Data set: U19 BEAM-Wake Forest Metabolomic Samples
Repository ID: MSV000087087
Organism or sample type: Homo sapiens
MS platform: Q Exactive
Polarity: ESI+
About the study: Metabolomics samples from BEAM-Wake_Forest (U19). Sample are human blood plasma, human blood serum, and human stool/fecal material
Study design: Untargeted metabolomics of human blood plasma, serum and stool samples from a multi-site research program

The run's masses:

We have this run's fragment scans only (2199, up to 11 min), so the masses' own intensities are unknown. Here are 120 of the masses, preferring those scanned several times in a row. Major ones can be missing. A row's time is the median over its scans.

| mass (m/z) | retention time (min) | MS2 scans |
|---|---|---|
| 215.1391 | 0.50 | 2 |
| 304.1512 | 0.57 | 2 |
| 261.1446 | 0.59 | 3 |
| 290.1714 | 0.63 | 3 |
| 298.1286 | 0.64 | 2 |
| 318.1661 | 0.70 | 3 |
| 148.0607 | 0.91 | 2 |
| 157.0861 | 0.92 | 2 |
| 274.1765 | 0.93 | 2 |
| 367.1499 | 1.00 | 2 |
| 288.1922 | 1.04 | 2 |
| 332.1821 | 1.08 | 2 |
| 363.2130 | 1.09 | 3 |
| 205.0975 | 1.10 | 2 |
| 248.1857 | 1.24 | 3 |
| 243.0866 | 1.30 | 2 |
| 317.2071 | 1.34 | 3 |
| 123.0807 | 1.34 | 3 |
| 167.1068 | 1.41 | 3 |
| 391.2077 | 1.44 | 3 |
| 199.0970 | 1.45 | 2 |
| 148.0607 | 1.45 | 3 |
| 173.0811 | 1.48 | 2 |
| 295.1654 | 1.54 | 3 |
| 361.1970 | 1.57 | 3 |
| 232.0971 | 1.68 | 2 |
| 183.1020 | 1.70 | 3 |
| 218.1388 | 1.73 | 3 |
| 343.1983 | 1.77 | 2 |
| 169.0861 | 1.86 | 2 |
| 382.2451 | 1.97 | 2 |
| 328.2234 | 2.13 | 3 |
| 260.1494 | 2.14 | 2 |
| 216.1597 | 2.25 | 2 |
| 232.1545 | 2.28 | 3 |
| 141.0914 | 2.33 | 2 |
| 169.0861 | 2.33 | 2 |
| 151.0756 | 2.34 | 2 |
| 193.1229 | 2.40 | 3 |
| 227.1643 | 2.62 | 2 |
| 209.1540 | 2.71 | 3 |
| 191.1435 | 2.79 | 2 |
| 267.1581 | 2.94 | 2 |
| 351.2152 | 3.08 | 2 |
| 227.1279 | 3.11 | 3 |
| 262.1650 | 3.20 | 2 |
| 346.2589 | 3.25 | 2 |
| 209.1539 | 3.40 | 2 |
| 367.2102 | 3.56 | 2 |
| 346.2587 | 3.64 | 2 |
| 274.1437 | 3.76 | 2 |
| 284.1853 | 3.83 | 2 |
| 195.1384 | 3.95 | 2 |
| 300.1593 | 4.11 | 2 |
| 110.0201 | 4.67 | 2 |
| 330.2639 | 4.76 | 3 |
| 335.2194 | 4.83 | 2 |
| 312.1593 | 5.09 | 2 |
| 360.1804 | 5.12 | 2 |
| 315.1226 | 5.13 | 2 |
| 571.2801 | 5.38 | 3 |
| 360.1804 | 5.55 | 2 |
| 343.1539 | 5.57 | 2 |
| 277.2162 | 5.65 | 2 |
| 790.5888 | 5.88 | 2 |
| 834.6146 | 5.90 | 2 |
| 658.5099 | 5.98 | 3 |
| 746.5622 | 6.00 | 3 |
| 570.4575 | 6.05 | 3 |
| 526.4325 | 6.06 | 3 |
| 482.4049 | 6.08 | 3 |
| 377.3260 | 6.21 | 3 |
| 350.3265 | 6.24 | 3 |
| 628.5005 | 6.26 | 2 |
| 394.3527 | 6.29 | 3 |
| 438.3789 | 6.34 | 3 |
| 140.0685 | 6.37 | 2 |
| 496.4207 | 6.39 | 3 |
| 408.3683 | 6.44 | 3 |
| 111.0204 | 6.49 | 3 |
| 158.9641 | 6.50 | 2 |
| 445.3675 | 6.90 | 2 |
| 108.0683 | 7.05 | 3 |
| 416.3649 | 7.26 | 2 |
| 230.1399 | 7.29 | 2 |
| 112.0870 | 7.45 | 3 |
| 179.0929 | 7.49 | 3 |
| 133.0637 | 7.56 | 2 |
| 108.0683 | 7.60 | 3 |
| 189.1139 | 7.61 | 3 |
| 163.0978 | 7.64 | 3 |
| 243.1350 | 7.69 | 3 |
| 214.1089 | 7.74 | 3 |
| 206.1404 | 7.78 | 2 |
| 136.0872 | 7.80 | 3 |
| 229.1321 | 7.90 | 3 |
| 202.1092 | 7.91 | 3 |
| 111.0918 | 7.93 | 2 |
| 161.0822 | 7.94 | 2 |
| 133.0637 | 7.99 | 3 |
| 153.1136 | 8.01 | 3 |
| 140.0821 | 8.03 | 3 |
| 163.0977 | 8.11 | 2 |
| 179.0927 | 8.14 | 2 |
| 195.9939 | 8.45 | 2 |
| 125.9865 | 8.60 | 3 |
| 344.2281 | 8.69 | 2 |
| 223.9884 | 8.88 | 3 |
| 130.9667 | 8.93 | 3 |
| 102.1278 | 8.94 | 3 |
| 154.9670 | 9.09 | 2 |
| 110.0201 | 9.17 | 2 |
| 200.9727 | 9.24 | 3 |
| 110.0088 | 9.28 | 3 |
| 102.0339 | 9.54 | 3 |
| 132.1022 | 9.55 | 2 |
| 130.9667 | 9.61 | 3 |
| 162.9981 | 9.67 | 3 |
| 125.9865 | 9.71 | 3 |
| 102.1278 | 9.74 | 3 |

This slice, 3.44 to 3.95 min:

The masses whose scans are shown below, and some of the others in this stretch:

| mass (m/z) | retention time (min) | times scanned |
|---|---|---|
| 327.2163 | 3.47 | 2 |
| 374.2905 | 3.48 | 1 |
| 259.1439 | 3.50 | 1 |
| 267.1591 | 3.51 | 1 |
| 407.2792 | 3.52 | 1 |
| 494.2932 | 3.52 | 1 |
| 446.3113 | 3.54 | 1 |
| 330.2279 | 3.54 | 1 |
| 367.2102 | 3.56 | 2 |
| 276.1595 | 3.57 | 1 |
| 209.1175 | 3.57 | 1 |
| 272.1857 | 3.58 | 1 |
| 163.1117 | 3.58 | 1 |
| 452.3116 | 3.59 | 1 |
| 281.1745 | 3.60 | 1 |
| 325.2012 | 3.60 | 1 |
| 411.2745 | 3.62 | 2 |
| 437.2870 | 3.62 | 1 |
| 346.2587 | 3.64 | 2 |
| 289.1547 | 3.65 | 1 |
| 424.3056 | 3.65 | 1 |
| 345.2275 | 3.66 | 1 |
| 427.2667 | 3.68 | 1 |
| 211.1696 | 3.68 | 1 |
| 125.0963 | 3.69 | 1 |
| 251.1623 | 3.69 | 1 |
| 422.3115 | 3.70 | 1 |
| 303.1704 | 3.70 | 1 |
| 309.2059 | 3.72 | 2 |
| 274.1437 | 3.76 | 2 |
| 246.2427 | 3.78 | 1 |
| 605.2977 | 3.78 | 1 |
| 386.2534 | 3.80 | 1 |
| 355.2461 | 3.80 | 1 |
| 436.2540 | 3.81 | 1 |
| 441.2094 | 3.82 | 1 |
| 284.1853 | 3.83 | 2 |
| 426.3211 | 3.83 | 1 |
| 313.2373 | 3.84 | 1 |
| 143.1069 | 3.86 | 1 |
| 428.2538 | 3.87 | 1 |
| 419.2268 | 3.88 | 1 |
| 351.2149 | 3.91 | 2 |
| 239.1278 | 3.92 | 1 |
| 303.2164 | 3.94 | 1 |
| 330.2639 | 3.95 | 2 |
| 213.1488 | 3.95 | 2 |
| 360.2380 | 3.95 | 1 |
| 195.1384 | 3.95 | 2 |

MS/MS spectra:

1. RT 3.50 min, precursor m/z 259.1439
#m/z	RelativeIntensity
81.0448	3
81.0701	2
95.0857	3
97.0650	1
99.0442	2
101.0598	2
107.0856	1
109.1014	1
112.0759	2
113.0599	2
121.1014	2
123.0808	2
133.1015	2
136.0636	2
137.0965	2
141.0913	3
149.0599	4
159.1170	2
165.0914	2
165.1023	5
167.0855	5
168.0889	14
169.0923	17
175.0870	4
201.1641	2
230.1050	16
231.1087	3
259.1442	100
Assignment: By mass alone: 165.1023 C9H13N2O+, 165.0914 C10H13O2+, 159.1170 C12H15+, 141.0913 C8H13O2+, 137.0965 C9H13O+, 133.1015 C10H13+, 123.0808 C8H11O+, 121.1014 C9H13+, 113.0599 C6H9O2+, 112.0759 C6H10NO+, 109.1014 C8H13+, 107.0856 C8H11+, 101.0598 C5H9O2+, 99.0442 C5H7O2+, 97.0650 C6H9O+, 95.0857 C7H11+, 81.0701 C6H9+, 81.0448 C4H5N2+.

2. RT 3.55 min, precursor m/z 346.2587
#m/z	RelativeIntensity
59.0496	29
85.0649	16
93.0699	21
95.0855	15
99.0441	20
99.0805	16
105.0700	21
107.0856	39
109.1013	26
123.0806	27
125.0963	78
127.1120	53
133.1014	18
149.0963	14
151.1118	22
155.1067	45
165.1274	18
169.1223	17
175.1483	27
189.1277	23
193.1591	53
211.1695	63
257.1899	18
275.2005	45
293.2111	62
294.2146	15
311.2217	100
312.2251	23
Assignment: C18H36NO5+; most likely C18H32O5 as [M+NH4]+. No structure assigned. Confidence 0.92.
Peaks:
- 59.0496: C3H7O+
- 85.0649: C5H9O+
- 93.0699: C7H9+
- 95.0855: C7H11+
- 99.0441: C5H7O2+
- 99.0805: C6H11O+
- 105.0700: C8H9+
- 107.0856: C8H11+
- 109.1013: C8H13+
- 123.0806: C8H11O+
- 125.0963: C8H13O+
- 127.1120: C8H15O+
- 133.1014: C10H13+
- 149.0963: C10H13O+
- 151.1118: C10H15O+
- 155.1067: C9H15O2+
- 165.1274: C11H17O+
- 169.1223: C10H17O2+
- 175.1483: C13H19+
- 189.1277: C13H17O+
- 211.1695: C13H23O2+
- 257.1899: C18H25O+
- 275.2005: C18H27O2+
- 293.2111: C18H29O3+ (2 H2O + NH3 lost)
- 311.2217: C18H31O4+ (H2O + NH3 lost)

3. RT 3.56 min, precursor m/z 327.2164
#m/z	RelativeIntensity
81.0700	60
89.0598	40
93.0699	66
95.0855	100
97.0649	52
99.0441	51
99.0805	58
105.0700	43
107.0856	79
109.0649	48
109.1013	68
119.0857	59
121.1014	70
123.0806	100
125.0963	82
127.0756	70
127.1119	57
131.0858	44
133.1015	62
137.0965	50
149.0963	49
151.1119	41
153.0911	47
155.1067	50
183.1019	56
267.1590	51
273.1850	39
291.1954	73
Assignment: The ion is C18H31O5+. Confidence 0.98.
Peaks:
- 81.0700: C6H9+
- 93.0699: C7H9+
- 95.0855: C7H11+
- 97.0649: C6H9O+
- 99.0441: C5H7O2+
- 99.0805: C6H11O+
- 105.0700: C8H9+
- 107.0856: C8H11+
- 109.0649: C7H9O+
- 109.1013: C8H13+
- 119.0857: C9H11+
- 121.1014: C9H13+
- 123.0806: C8H11O+
- 125.0963: C8H13O+
- 127.0756: C7H11O2+
- 127.1119: C8H15O+
- 131.0858: C10H11+
- 133.1015: C10H13+
- 137.0965: C9H13O+
- 149.0963: C10H13O+
- 151.1119: C10H15O+
- 153.0911: C9H13O2+
- 155.1067: C9H15O2+
- 183.1019: C10H15O3+
- 267.1590: C15H23O4+ (C3H8O lost)
- 273.1850: C18H25O2+ (3 H2O lost)
- 291.1954: C18H27O3+ (2 H2O lost)

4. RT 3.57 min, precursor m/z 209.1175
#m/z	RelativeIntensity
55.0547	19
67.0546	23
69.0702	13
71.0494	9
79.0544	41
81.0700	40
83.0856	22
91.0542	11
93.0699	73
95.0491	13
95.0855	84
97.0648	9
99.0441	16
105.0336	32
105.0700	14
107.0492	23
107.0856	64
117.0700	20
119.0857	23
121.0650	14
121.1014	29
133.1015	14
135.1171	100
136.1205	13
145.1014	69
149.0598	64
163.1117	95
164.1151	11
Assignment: The ion is C12H17O3+. Confidence 1.00.
Peaks:
- 55.0547: C4H7+
- 67.0546: C5H7+
- 69.0702: C5H9+
- 71.0494: C4H7O+
- 79.0544: C6H7+
- 81.0700: C6H9+
- 83.0856: C6H11+
- 91.0542: C7H7+
- 93.0699: C7H9+
- 95.0491: C6H7O+
- 95.0855: C7H11+
- 97.0648: C6H9O+
- 99.0441: C5H7O2+
- 105.0336: C7H5O+
- 105.0700: C8H9+
- 107.0492: C7H7O+
- 107.0856: C8H11+
- 117.0700: C9H9+ (C3H8O3 lost)
- 119.0857: C9H11+ (C3H6O3 lost)
- 121.0650: C8H9O+ (C4H8O2 lost)
- 121.1014: C9H13+ (C3H4O3 lost)
- 133.1015: C10H13+ (C2H4O3 lost)
- 135.1171: C10H15+ (C2H2O3 lost)
- 145.1014: C11H13+ (CH2O2 + H2O lost)
- 149.0598: C9H9O2+ (C3H8O lost)
- 163.1117: C11H15O+ (CH2O2 lost)

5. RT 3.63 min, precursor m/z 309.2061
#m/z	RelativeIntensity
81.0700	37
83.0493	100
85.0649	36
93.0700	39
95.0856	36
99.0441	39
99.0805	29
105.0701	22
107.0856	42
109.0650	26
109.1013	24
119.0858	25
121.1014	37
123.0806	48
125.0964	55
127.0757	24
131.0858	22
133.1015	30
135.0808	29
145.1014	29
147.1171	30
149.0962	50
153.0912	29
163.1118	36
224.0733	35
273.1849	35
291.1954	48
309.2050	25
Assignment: The ion is C18H29O4+. Confidence 1.00.
Peaks:
- 81.0700: C6H9+
- 83.0493: C5H7O+
- 85.0649: C5H9O+
- 93.0700: C7H9+
- 95.0856: C7H11+
- 99.0441: C5H7O2+
- 99.0805: C6H11O+
- 105.0701: C8H9+
- 107.0856: C8H11+
- 109.0650: C7H9O+
- 109.1013: C8H13+
- 119.0858: C9H11+
- 121.1014: C9H13+
- 123.0806: C8H11O+
- 125.0964: C8H13O+
- 127.0757: C7H11O2+
- 131.0858: C10H11+
- 133.1015: C10H13+
- 135.0808: C9H11O+
- 145.1014: C11H13+
- 147.1171: C11H15+
- 149.0962: C10H13O+
- 153.0912: C9H13O2+
- 163.1118: C11H15O+
- 273.1849: C18H25O2+ (2 H2O lost)
- 291.1954: C18H27O3+ (H2O lost)
- 309.2050: C18H29O4+ (precursor)

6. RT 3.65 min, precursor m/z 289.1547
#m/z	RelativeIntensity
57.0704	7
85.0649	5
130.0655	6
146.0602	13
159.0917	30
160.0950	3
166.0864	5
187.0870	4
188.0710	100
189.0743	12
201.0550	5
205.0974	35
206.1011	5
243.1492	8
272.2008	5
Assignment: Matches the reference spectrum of Trp-C5:0. Formula C16H20N2O3, ion [M+H]+, structure CCCCC(=O)NC(Cc1c[nH]c2ccccc12)C(=O)O.
Peaks:
- 57.0704: C4H9+ (*CCCC)
- 85.0649: C5H9O+ (*C(=O)CCCC)
- 130.0655: C9H8N+ indolylmethyl (quinolinium)
- 146.0602: C9H8NO+
- 159.0917: C10H11N2+ tryptophan immonium
- 187.0870: C11H11N2O+
- 188.0710: C11H10NO2+ (*C(Cc1c[nH]c2ccccc12)C(=O)O)
- 205.0974: C11H13N2O2+ (*NC(Cc1c[nH]c2ccccc12)C(=O)O)
- 243.1492: C15H19N2O+ (CH2O2 lost)

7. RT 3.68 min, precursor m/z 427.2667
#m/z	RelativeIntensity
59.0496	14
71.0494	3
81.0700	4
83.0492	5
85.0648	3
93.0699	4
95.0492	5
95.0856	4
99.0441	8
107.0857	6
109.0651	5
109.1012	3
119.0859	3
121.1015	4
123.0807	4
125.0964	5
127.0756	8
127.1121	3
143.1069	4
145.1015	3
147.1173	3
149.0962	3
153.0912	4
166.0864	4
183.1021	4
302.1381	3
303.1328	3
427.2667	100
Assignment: By mass alone: 153.0912 C9H13O2+, 149.0962 C10H13O+, 147.1173 C11H15+, 145.1015 C11H13+, 143.1069 C8H15O2+, 127.1121 C8H15O+, 127.0756 C7H11O2+, 125.0964 C8H13O+, 123.0807 C8H11O+, 121.1015 C9H13+, 119.0859 C9H11+, 109.1012 C8H13+, 109.0651 C7H9O+, 107.0857 C8H11+, 99.0441 C5H7O2+, 95.0856 C7H11+, 95.0492 C6H7O+, 93.0699 C7H9+, 85.0648 C5H9O+, 83.0492 C5H7O+, 81.0700 C6H9+, 71.0494 C4H7O+, 59.0496 C3H7O+.

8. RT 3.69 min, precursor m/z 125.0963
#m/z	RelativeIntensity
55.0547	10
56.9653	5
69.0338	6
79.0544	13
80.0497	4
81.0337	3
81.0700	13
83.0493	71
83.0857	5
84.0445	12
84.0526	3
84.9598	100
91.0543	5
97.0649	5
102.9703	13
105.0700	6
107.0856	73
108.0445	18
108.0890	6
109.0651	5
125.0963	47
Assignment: C8H13O+; most likely C8H12O as [M+H]+. No structure assigned. Confidence 0.76.
Peaks:
- 55.0547: C4H7+ (C4H6O lost)
- 69.0338: C4H5O+ (C4H8 lost)
- 79.0544: C6H7+ (C2H6O lost)
- 81.0700: C6H9+ (C2H4O lost)
- 83.0493: C5H7O+ (C3H6 lost)
- 83.0857: C6H11+ (C2H2O lost)
- 91.0543: C7H7+
- 97.0649: C6H9O+ (C2H4 lost)
- 107.0856: C8H11+ (H2O lost)
- 109.0651: C7H9O+ (CH4 lost)
- 125.0963: C8H13O+ (precursor)

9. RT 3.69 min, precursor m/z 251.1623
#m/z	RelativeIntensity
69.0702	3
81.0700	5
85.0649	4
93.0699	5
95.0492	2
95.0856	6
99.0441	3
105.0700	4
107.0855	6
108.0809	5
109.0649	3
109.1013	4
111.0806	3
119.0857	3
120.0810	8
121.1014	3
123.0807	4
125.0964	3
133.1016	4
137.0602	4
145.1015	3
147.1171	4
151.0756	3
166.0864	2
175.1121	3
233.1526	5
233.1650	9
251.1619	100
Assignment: Mass differences fit H2O to 233.1526. By mass alone: 125.0964 C8H13O+, 111.0806 C7H11O+, 109.1013 C8H13+, 107.0855 C8H11+, 99.0441 C5H7O2+, 95.0856 C7H11+, 93.0699 C7H9+, 85.0649 C5H9O+, 81.0700 C6H9+, 69.0702 C5H9+.

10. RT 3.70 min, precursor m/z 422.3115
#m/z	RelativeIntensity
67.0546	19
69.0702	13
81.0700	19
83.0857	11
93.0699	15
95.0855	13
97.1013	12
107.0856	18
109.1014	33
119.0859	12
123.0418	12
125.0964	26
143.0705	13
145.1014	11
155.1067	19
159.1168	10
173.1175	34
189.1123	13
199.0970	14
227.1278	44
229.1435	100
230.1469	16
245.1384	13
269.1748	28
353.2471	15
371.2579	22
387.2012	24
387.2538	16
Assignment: A weak lead: MG 18:1;O3, C21H40O7, [M+NH4]+. Confidence 0.51.
Peaks:
- 67.0546: C5H7+
- 69.0702: C5H9+
- 81.0700: C6H9+
- 83.0857: C6H11+
- 93.0699: C7H9+
- 95.0855: C7H11+
- 97.1013: C7H13+
- 107.0856: C8H11+
- 109.1014: C8H13+
- 119.0859: C9H11+
- 125.0964: C8H13O+
- 143.0705: C7H11O3+
- 145.1014: C11H13+
- 155.1067: C9H15O2+
- 159.1168: C12H15+
- 173.1175: C9H17O3+
- 189.1123: C9H17O4+
- 199.0970: C10H15O4+
- 227.1278: C12H19O4+
- 229.1435: C12H21O4+

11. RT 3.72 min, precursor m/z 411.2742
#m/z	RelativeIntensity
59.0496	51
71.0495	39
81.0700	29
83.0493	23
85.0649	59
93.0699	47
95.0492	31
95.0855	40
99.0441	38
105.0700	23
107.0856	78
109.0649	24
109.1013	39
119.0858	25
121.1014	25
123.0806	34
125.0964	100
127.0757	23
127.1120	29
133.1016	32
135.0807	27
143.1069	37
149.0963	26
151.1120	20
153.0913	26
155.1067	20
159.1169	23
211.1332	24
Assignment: Formula only (level 4): ion C23H39O6+; adduct uncertain.
Peaks:
- 59.0496: C3H7O+
- 71.0495: C4H7O+
- 81.0700: C6H9+
- 83.0493: C5H7O+
- 85.0649: C5H9O+
- 93.0699: C7H9+
- 95.0492: C6H7O+
- 95.0855: C7H11+
- 99.0441: C5H7O2+
- 105.0700: C8H9+
- 107.0856: C8H11+
- 109.0649: C7H9O+
- 109.1013: C8H13+
- 119.0858: C9H11+
- 121.1014: C9H13+
- 123.0806: C8H11O+
- 125.0964: C8H13O+
- 127.0757: C7H11O2+
- 127.1120: C8H15O+
- 133.1016: C10H13+
- 135.0807: C9H11O+
- 143.1069: C8H15O2+
- 149.0963: C10H13O+
- 151.1120: C10H15O+
- 153.0913: C9H13O2+
- 155.1067: C9H15O2+
- 159.1169: C12H15+
- 211.1332: C12H19O3+

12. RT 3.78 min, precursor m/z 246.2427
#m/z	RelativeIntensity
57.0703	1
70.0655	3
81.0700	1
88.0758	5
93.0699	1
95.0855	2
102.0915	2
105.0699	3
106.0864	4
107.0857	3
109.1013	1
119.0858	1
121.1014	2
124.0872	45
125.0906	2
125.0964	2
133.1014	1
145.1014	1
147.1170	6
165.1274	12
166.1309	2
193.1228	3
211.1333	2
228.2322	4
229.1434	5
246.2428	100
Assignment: C14H32NO2+; most likely C14H28O2 as [M+NH4]+. No structure assigned.

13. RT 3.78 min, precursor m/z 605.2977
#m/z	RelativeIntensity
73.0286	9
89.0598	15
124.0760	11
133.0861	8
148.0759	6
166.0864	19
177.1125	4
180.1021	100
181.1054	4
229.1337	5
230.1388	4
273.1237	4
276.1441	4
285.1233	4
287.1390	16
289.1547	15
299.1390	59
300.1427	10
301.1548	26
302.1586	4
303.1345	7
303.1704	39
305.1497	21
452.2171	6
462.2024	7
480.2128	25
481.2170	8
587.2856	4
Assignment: C33H41N4O7+; most likely C33H40N4O7 as [M+H]+. No structure assigned. Confidence 0.94.
Peaks:
- 73.0286: C3H5O2+
- 124.0760: C7H10NO+
- 148.0759: C9H10NO+
- 166.0864: C9H12NO2+
- 180.1021: C10H14NO2+
- 229.1337: C14H17N2O+
- 273.1237: C15H17N2O3+
- 276.1441: C12H22NO6+
- 285.1233: C16H17N2O3+
- 287.1390: C16H19N2O3+
- 289.1547: C16H21N2O3+
- 299.1390: C17H19N2O3+
- 301.1548: C17H21N2O3+
- 303.1345: C16H19N2O4+
- 303.1704: C17H23N2O3+
- 305.1497: C16H21N2O4+
- 452.2171: C25H30N3O5+
- 462.2024: C26H28N3O5+
- 480.2128: C26H30N3O6+
- 587.2856: C33H39N4O6+ (H2O lost)

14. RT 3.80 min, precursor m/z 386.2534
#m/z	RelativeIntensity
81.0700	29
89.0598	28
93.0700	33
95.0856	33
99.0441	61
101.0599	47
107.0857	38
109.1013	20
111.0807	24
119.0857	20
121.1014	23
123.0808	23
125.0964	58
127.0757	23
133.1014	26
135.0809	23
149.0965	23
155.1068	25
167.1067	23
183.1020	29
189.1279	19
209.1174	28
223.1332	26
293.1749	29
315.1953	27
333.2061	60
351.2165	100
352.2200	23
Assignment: Tentative composition C20H36NO6+. Confidence 0.85.
Peaks:
- 81.0700: C6H9+
- 89.0598: C4H9O2+
- 93.0700: C7H9+
- 95.0856: C7H11+
- 99.0441: C5H7O2+
- 101.0599: C5H9O2+
- 107.0857: C8H11+
- 109.1013: C8H13+
- 111.0807: C7H11O+
- 119.0857: C9H11+
- 121.1014: C9H13+
- 123.0808: C8H11O+
- 125.0964: C8H13O+
- 127.0757: C7H11O2+
- 133.1014: C10H13+
- 135.0809: C9H11O+
- 149.0965: C10H13O+
- 155.1068: C9H15O2+
- 167.1067: C10H15O2+
- 183.1020: C10H15O3+
- 189.1279: C13H17O+
- 209.1174: C12H17O3+
- 223.1332: C13H19O3+
- 293.1749: C17H25O4+
- 315.1953: C20H27O3+
- 333.2061: C20H29O4+ (2 H2O + NH3 lost)
- 351.2165: C20H31O5+ (H2O + NH3 lost)

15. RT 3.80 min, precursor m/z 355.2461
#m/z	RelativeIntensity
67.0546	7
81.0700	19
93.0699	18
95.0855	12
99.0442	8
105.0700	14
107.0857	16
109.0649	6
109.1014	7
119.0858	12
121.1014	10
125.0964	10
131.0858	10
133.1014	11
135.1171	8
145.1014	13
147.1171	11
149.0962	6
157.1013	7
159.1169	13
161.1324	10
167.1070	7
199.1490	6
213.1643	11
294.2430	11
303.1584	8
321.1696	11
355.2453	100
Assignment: C18H36NaO5+; most likely C18H36O5 as [M+Na]+. No structure assigned. Confidence 0.91. Likely class: Fatty Acyls. This ion alone may not settle the call.
Peaks:
- 67.0546: C5H7+
- 81.0700: C6H9+
- 93.0699: C7H9+
- 95.0855: C7H11+
- 99.0442: C5H7O2+
- 105.0700: C8H9+
- 107.0857: C8H11+
- 109.0649: C7H9O+
- 109.1014: C8H13+
- 119.0858: C9H11+
- 121.1014: C9H13+
- 125.0964: C8H13O+
- 131.0858: C10H11+
- 133.1014: C10H13+
- 135.1171: C10H15+
- 145.1014: C11H13+
- 147.1171: C11H15+
- 149.0962: C10H13O+
- 157.1013: C12H13+
- 159.1169: C12H15+
- 161.1324: C12H17+
- 167.1070: C10H15O2+
- 199.1490: C15H19+
- 213.1643: C16H21+
- 355.2453: C18H36NaO5+ (precursor)

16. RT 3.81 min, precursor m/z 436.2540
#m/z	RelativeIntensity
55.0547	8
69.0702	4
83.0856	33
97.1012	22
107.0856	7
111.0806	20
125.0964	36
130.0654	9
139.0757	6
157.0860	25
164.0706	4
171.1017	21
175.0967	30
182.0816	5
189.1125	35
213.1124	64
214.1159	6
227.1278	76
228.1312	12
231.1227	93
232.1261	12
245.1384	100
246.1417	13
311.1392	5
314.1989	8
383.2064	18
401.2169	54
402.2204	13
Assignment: Tentative composition C20H38NO9+.
Peaks:
- 55.0547: C4H7+
- 69.0702: C5H9+
- 83.0856: C6H11+
- 97.1012: C7H13+
- 107.0856: C8H11+
- 111.0806: C7H11O+
- 125.0964: C8H13O+
- 139.0757: C8H11O2+
- 157.0860: C8H13O3+
- 164.0706: C9H10NO2+
- 171.1017: C9H15O3+
- 175.0967: C8H15O4+
- 182.0816: C9H12NO3+
- 189.1125: C9H17O4+
- 213.1124: C11H17O4+
- 227.1278: C12H19O4+
- 231.1227: C11H19O5+
- 245.1384: C12H21O5+
- 383.2064: C20H31O7+ (2 H2O + NH3 lost)
- 401.2169: C20H33O8+ (H2O + NH3 lost)

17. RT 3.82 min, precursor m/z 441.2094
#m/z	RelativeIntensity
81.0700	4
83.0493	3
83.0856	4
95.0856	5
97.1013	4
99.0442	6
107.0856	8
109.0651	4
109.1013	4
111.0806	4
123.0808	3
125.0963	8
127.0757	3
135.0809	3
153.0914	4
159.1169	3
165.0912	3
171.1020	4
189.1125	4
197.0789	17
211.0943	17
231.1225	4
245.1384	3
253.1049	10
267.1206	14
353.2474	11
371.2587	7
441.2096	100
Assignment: Tentative composition C20H34NaO9+.
Peaks:
- 81.0700: C6H9+
- 83.0493: C5H7O+
- 83.0856: C6H11+
- 95.0856: C7H11+
- 97.1013: C7H13+
- 99.0442: C5H7O2+
- 107.0856: C8H11+
- 109.0651: C7H9O+
- 109.1013: C8H13+
- 111.0806: C7H11O+
- 123.0808: C8H11O+
- 125.0963: C8H13O+
- 127.0757: C7H11O2+
- 135.0809: C9H11O+
- 153.0914: C9H13O2+
- 159.1169: C12H15+
- 165.0912: C10H13O2+
- 171.1020: C9H15O3+
- 189.1125: C9H17O4+
- 197.0789: C8H14NaO4+
- 211.0943: C9H16NaO4+
- 231.1225: C11H19O5+
- 245.1384: C12H21O5+
- 253.1049: C11H18NaO5+
- 267.1206: C12H20NaO5+
- 441.2096: C20H34NaO9+ (precursor)

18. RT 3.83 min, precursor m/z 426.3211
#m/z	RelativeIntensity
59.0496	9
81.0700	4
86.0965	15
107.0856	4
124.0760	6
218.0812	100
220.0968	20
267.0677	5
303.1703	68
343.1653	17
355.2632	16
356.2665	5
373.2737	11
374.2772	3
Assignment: Tentative composition C24H44NO5+.

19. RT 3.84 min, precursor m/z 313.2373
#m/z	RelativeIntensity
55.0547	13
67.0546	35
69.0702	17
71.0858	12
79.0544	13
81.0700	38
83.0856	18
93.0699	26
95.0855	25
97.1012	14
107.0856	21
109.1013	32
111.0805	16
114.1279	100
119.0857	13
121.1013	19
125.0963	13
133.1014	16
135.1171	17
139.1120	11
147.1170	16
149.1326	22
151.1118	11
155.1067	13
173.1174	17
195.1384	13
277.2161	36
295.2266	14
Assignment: C18H33O4+; most likely C18H32O4 as [M+H]+. No structure assigned. Confidence 0.75.
Peaks:
- 55.0547: C4H7+
- 67.0546: C5H7+
- 69.0702: C5H9+
- 71.0858: C5H11+
- 79.0544: C6H7+
- 81.0700: C6H9+
- 83.0856: C6H11+
- 93.0699: C7H9+
- 95.0855: C7H11+
- 97.1012: C7H13+
- 107.0856: C8H11+
- 109.1013: C8H13+
- 111.0805: C7H11O+
- 119.0857: C9H11+
- 121.1013: C9H13+
- 125.0963: C8H13O+
- 133.1014: C10H13+
- 135.1171: C10H15+
- 139.1120: C9H15O+
- 147.1170: C11H15+
- 149.1326: C11H17+
- 151.1118: C10H15O+
- 155.1067: C9H15O2+
- 173.1174: C9H17O3+
- 195.1384: C12H19O2+
- 277.2161: C18H29O2+ (2 H2O lost)
- 295.2266: C18H31O3+ (H2O lost)

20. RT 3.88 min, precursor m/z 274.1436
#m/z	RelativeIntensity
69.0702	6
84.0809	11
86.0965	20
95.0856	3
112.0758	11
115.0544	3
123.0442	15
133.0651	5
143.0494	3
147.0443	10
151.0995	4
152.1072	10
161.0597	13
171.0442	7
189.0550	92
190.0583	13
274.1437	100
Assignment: Tentatively O=C(C=CC=Cc1ccc(O)c(O)c1)N1CCCCC1 (C16H19NO3, [M+H]+). Confidence 0.65.
Candidates for C16H19NO3 [M+H]+, with the chance of each:
- O=C(C=CC=Cc1ccc(O)c(O)c1)N1CCCCC1, p=65%
- something else, p=35%
Peaks:
- 69.0702: C5H9+
- 84.0809: C5H10N+
- 86.0965: C5H12N+
- 112.0758: C6H10NO+
- 123.0442: C7H7O2+
- 133.0651: C9H9O+
- 147.0443: C9H7O2+
- 152.1072: C9H14NO+
- 161.0597: C10H9O2+
- 171.0442: C11H7O2+
- 189.0550: C11H9O3+ (C5H11N lost)
- 274.1437: C16H20NO3+ (precursor)

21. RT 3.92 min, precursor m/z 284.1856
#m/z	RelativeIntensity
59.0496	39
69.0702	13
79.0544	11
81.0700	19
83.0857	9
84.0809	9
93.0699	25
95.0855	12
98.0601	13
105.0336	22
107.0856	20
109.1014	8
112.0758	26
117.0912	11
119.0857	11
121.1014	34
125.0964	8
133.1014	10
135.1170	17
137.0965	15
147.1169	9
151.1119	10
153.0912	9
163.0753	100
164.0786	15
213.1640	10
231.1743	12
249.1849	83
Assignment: The ion is C15H26NO4+. Confidence 0.94.
Peaks:
- 59.0496: C3H7O+
- 69.0702: C5H9+
- 79.0544: C6H7+
- 81.0700: C6H9+
- 83.0857: C6H11+
- 93.0699: C7H9+
- 95.0855: C7H11+
- 105.0336: C7H5O+
- 107.0856: C8H11+
- 109.1014: C8H13+
- 117.0912: C6H13O2+
- 119.0857: C9H11+
- 121.1014: C9H13+
- 125.0964: C8H13O+
- 133.1014: C10H13+
- 135.1170: C10H15+
- 137.0965: C9H13O+
- 147.1169: C11H15+
- 151.1119: C10H15O+
- 153.0912: C9H13O2+

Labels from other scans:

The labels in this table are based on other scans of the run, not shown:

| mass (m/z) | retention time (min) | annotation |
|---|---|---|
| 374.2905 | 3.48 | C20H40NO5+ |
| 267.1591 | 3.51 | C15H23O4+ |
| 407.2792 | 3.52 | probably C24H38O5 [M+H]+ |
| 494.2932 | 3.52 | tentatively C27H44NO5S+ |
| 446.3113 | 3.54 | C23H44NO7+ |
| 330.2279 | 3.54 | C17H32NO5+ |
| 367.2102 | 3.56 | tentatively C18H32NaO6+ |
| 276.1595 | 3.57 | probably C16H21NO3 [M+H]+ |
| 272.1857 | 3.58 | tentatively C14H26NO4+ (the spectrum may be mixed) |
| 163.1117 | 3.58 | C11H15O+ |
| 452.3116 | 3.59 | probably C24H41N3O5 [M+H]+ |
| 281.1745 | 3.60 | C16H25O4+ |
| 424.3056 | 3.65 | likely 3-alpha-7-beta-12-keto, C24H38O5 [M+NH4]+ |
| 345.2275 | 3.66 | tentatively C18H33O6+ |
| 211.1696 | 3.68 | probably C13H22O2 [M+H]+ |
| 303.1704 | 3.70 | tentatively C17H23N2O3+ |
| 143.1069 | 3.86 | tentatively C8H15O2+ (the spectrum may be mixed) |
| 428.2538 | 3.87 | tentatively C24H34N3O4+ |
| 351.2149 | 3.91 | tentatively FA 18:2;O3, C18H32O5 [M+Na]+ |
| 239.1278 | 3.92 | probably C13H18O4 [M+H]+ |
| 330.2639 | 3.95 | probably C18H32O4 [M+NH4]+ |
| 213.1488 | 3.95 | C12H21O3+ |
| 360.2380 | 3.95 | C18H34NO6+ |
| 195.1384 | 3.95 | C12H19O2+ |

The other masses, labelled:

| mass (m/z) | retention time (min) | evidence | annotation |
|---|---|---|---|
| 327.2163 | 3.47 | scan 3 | C18H31O5+ |
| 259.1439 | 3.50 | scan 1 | not assigned |
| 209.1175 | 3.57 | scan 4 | C12H17O3+ |
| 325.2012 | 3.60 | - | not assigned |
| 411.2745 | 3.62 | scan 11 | C23H39O6+ |
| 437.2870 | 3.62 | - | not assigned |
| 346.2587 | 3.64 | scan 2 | probably C18H32O5 [M+NH4]+ |
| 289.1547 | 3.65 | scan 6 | putatively Trp-C5:0, C16H20N2O3 [M+H]+ |
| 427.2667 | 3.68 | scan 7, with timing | probably [M+Na]+ of the molecule that gives 422.3115 (tentatively MG 18:1;O3) |
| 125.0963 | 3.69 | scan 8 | probably C8H12O [M+H]+ |
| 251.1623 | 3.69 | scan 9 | not assigned |
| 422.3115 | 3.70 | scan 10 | tentatively MG 18:1;O3, C21H40O7 [M+NH4]+ |
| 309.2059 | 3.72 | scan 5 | C18H29O4+ |
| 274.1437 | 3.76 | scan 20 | tentatively O=C(C=CC=Cc1ccc(O)c(O)c1)N1CCCCC1, C16H19NO3 [M+H]+ |
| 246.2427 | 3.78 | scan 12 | probably C14H28O2 [M+NH4]+ |
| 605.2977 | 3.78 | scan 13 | probably C33H40N4O7 [M+H]+ |
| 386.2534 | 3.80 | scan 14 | tentatively C20H36NO6+ |
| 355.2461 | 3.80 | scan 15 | probably C18H36O5 [M+Na]+ |
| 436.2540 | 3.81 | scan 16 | tentatively C20H38NO9+ |
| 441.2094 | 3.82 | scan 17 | tentatively C20H34NaO9+ |
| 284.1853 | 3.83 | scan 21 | C15H26NO4+ |
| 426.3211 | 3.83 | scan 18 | tentatively C24H44NO5+ |
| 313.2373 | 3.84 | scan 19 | probably C18H32O4 [M+H]+ |
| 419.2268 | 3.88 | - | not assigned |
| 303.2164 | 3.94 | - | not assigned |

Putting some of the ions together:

- At 3.70 min, 2 masses probably come from one molecule, tentatively MG 18:1;O3 (C21H40O7): 422.3115 [M+NH4]+ and 427.2667 [M+Na]+.